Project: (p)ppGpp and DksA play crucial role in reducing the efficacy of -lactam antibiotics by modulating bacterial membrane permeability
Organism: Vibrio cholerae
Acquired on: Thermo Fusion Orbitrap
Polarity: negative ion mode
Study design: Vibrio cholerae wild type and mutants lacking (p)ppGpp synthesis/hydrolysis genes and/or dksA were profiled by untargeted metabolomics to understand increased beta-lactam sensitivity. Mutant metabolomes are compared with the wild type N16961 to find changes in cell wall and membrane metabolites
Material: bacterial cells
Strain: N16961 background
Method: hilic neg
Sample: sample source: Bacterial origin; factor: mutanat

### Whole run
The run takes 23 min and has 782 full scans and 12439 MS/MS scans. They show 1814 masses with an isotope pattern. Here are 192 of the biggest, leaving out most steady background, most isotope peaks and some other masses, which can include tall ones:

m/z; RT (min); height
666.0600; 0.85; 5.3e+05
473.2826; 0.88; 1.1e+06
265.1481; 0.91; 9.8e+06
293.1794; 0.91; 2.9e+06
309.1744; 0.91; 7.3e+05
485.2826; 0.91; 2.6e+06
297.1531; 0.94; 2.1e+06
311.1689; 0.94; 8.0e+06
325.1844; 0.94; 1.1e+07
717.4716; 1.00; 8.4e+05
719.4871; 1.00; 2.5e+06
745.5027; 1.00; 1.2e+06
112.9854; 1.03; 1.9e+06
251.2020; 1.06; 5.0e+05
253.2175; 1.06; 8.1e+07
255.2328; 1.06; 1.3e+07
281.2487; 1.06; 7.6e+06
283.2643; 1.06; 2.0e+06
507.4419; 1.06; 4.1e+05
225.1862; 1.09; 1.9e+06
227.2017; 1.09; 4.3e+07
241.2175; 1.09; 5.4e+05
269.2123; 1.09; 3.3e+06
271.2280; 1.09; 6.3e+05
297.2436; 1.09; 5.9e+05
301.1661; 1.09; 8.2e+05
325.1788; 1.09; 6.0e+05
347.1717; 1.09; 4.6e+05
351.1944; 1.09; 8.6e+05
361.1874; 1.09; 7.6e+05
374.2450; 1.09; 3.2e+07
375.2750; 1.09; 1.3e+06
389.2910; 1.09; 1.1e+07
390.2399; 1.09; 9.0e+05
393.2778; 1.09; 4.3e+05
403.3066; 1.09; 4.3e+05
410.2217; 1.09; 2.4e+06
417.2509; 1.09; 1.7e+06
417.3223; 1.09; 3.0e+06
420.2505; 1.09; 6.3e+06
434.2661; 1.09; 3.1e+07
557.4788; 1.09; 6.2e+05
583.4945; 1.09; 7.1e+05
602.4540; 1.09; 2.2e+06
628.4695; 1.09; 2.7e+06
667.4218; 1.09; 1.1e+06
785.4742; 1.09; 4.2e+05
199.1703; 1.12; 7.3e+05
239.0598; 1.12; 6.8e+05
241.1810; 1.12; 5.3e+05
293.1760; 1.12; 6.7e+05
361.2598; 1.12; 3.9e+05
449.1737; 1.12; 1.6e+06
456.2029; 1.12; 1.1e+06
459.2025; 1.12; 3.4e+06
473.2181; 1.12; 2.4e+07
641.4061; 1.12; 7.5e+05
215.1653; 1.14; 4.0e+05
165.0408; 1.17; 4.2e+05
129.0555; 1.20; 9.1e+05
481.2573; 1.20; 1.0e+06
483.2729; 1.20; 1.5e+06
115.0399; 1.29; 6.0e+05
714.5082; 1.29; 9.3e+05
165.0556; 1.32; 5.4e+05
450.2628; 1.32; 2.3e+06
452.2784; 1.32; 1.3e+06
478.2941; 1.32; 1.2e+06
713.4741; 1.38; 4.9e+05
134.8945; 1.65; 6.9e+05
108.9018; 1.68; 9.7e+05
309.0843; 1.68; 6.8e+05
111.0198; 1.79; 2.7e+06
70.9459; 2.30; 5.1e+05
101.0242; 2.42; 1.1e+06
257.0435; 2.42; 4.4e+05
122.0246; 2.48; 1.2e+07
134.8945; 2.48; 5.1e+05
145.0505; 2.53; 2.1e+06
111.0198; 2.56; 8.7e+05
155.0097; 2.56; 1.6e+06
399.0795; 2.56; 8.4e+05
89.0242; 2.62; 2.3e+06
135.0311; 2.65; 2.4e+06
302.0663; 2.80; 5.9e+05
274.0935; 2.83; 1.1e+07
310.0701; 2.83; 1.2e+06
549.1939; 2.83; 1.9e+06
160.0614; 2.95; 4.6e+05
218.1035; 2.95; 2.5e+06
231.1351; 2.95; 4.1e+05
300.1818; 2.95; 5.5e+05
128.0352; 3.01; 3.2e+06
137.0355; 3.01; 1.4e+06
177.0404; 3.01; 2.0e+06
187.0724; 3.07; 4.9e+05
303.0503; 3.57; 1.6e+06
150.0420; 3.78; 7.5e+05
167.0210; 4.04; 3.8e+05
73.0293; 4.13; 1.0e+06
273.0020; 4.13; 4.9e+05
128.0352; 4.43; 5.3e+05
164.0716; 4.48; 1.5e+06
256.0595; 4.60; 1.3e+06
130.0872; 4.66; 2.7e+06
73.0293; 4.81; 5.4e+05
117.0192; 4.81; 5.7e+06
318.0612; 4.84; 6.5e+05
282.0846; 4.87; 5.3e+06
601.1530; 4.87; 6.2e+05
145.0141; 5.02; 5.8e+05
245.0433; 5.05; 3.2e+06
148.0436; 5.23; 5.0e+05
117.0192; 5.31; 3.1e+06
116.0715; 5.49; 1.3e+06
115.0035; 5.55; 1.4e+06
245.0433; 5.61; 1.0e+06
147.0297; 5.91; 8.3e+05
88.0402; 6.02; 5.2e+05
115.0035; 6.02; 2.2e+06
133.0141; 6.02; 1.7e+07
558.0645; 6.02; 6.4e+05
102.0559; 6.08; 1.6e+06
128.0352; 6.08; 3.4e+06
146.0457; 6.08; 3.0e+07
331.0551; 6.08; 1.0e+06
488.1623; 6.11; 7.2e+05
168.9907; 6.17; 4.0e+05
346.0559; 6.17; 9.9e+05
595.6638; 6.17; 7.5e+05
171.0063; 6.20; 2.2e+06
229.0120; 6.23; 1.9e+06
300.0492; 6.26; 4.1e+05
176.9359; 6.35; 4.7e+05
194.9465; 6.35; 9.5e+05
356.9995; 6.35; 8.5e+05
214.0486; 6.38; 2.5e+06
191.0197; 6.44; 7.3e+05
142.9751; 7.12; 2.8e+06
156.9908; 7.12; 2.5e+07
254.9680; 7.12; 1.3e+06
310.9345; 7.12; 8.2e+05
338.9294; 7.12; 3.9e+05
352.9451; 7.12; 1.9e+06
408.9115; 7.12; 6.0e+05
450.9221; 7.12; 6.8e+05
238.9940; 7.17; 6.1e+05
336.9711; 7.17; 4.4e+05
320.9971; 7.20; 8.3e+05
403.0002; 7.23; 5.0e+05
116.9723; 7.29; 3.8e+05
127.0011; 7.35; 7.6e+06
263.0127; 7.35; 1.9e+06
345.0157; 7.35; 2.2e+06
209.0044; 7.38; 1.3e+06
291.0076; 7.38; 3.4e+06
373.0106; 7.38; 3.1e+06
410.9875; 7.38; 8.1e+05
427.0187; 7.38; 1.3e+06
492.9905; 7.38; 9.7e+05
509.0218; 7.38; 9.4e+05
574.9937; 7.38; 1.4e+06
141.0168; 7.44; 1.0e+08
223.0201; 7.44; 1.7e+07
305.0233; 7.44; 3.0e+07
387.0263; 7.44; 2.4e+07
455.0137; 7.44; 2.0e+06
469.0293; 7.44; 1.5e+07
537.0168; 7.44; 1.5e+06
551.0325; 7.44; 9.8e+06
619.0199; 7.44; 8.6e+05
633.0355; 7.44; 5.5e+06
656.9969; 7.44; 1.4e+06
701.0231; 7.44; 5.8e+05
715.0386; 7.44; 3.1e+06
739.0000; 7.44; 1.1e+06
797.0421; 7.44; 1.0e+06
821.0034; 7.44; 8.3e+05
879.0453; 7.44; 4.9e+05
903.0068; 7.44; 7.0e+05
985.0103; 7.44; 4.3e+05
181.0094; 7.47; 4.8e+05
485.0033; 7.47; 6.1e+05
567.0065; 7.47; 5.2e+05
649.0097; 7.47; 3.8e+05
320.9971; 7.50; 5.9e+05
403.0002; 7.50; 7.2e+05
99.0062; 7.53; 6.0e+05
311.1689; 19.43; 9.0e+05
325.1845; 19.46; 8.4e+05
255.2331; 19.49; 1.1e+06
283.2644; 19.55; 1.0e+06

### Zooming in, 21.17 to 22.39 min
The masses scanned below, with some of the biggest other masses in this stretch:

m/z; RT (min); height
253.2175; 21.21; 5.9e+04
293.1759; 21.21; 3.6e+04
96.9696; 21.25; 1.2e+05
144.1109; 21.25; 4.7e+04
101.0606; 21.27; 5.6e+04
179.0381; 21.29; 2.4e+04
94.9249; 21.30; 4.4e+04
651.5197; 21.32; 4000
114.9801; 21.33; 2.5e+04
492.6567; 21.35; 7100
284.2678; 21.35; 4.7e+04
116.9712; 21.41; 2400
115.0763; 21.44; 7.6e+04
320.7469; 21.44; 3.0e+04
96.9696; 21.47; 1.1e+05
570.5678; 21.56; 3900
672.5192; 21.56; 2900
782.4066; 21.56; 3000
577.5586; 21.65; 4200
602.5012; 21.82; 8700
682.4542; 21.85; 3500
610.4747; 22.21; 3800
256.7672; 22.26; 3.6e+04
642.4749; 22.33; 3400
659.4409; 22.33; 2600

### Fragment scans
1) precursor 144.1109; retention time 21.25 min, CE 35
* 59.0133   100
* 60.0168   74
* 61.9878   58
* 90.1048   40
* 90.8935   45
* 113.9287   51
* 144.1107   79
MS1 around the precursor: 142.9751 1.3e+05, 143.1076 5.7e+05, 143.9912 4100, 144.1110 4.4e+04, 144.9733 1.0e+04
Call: Composition C8H15O2-; not identified further. The selected precursor is its M+1 isotope peak.

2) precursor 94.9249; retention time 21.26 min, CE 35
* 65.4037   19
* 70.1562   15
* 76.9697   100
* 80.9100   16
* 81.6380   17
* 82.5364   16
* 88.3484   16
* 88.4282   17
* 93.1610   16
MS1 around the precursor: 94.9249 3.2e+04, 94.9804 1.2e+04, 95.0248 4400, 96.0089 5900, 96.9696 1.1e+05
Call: Reads as inorganic or metal-containing ion. A better scan would help confirm this.

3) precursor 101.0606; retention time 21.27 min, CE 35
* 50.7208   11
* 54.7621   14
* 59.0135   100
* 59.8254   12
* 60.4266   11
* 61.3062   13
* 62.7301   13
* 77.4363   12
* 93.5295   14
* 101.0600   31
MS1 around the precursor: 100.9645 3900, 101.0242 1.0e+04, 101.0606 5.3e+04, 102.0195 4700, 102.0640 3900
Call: Likely formula C5H10O2 ([M-H]-, ion C5H9O2-). A better scan would help confirm this.
Peak formulas, by exact mass: 59.0135: C2H3O2- (loss of C3H6); 101.0600: precursor

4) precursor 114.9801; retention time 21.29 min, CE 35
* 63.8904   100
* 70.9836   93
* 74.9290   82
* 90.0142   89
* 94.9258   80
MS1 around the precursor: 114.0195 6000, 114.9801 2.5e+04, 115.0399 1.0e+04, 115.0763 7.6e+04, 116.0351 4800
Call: Reads as inorganic or metal-containing ion. The spectrum may be mixed.

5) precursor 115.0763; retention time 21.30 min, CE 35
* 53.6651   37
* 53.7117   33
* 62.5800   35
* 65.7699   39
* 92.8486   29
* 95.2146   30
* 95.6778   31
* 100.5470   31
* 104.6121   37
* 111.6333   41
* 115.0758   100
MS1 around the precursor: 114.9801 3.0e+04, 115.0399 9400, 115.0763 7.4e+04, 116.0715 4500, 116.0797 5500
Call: Best ion formula, uncertain: C6H11O2-. A better scan would help confirm this. Some main peaks are unassigned, so the spectrum may be mixed.

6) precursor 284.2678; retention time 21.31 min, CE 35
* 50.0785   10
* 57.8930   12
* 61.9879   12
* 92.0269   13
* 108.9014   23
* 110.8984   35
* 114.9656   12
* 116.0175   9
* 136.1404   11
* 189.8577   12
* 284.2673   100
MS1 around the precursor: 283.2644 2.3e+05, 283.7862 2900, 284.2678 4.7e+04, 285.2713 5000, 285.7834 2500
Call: Best ion formula, uncertain: C18H35O2-. The selected precursor is its M+1 isotope peak.

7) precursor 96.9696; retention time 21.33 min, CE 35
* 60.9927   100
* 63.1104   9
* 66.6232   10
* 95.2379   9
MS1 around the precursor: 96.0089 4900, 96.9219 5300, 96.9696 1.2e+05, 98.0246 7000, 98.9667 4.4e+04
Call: Best ion formula, uncertain: CH2ClO3-. A better scan would help confirm this.
Candidates, with the chance of each: 20% Carbonic acid, O=C(O)O as [M+Cl]-; 4% chloromethanetriol, OC(O)(O)Cl as [M-H]-; 76% none of these
Peak formulas, by exact mass: 60.9927: CHO3- (loss of HCl)

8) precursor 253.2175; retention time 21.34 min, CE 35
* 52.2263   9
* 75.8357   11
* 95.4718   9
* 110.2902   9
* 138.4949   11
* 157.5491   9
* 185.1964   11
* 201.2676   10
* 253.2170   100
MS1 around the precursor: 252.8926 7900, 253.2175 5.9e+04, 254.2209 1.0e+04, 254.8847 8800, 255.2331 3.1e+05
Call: Best ion formula, uncertain: C16H29O2-. A better scan would help confirm this.

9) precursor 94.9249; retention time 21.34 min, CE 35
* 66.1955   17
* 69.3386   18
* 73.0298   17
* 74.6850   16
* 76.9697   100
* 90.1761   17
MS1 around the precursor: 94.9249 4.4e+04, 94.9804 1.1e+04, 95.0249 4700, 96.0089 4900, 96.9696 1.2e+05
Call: Reads as inorganic or metal-containing ion. A better scan would help confirm this.

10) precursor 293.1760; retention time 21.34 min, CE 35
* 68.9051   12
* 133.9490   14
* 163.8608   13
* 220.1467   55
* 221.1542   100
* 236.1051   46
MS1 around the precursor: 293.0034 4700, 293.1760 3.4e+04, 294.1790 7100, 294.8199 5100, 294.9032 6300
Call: Candidate ion formulas, none certain: C17H25O4-, score 0.88.

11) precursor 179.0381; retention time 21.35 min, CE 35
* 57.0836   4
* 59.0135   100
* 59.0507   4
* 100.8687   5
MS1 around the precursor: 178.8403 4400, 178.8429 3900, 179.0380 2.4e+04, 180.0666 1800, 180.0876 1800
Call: Likely formula C6H12O4S ([M-H]-, ion C6H11O4S-).
Peak formulas, by exact mass: 59.0135: C2H3O2- (loss of C4H8O2S); 59.0507: C3H7O- (loss of C3H4O3S)

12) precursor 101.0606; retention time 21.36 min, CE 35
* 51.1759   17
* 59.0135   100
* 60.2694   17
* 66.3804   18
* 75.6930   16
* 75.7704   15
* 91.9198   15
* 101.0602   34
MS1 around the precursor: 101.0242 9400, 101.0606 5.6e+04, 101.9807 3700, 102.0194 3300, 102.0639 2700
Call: Likely formula C5H10O2 ([M-H]-, ion C5H9O2-). A better scan would help confirm this.
Peak formulas, by exact mass: 59.0135: C2H3O2- (loss of C3H6); 101.0602: precursor

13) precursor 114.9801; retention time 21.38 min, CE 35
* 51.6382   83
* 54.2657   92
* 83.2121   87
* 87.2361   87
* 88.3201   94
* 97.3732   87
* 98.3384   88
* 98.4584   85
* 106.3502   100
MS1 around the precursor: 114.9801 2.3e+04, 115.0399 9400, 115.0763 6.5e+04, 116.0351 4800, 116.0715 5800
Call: Best ion formula, uncertain: CH4ClO4-. This ion alone may not settle the call. Some main peaks are unassigned, so the spectrum may be mixed. The spectrum may be mixed.

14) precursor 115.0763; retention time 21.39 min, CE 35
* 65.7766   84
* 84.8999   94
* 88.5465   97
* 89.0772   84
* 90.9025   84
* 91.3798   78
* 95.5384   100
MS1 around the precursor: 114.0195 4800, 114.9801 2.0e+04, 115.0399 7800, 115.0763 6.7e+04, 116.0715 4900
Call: Best ion formula, uncertain: C6H11O2-. Some main peaks are unassigned, so the spectrum may be mixed.

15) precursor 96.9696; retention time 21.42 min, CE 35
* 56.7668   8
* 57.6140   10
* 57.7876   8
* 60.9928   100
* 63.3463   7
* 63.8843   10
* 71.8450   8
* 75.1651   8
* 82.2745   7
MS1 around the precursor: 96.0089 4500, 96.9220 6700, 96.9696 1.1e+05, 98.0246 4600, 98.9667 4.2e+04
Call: Best ion formula, uncertain: CH2ClO3-. A better scan would help confirm this.
Candidates, with the chance of each: 20% Carbonic acid, O=C(O)O as [M+Cl]-; 5% chloromethanetriol, OC(O)(O)Cl as [M-H]-; 75% none of these
Peak formulas, by exact mass: 60.9928: CHO3- (loss of HCl)

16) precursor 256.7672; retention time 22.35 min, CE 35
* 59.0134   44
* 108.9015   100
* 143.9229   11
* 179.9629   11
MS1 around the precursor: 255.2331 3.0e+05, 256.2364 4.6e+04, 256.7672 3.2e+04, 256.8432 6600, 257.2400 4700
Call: Reads as inorganic or metal-containing ion. The spectrum may be mixed.

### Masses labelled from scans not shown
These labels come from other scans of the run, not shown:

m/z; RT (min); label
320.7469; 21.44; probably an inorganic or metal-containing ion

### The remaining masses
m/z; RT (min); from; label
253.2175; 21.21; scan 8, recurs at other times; tentatively C16H29O2- (perhaps background, or a peak's tail)
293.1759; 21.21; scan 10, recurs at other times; unassigned (perhaps background, or a peak's tail)
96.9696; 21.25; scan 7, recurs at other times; tentatively CH2ClO3- (perhaps background, or a peak's tail)
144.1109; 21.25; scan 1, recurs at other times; perhaps an isotope peak of C8H15O2- (perhaps background, or a peak's tail)
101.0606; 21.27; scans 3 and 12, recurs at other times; probably C5H10O2 [M-H]- (perhaps background, or a peak's tail)
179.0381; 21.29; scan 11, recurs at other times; probably C6H12O4S [M-H]- (perhaps background, or a peak's tail)
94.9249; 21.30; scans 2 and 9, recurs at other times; probably an inorganic or metal-containing ion (perhaps background, or a peak's tail)
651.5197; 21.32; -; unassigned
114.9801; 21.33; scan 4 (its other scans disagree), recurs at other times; probably an inorganic or metal-containing ion (perhaps background, or a peak's tail)
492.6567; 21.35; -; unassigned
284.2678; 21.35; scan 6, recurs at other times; perhaps an isotope peak of C18H35O2- (perhaps background, or a peak's tail)
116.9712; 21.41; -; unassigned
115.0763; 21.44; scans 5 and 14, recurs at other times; tentatively C6H11O2- (the spectrum may be mixed) (perhaps background, or a peak's tail)
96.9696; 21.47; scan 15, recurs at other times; tentatively CH2ClO3- (perhaps background, or a peak's tail)
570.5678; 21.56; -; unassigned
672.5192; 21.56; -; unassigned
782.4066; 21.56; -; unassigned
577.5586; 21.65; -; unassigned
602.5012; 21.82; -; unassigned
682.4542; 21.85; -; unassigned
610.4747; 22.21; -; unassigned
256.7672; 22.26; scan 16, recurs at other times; probably an inorganic or metal-containing ion (perhaps background, or a peak's tail)
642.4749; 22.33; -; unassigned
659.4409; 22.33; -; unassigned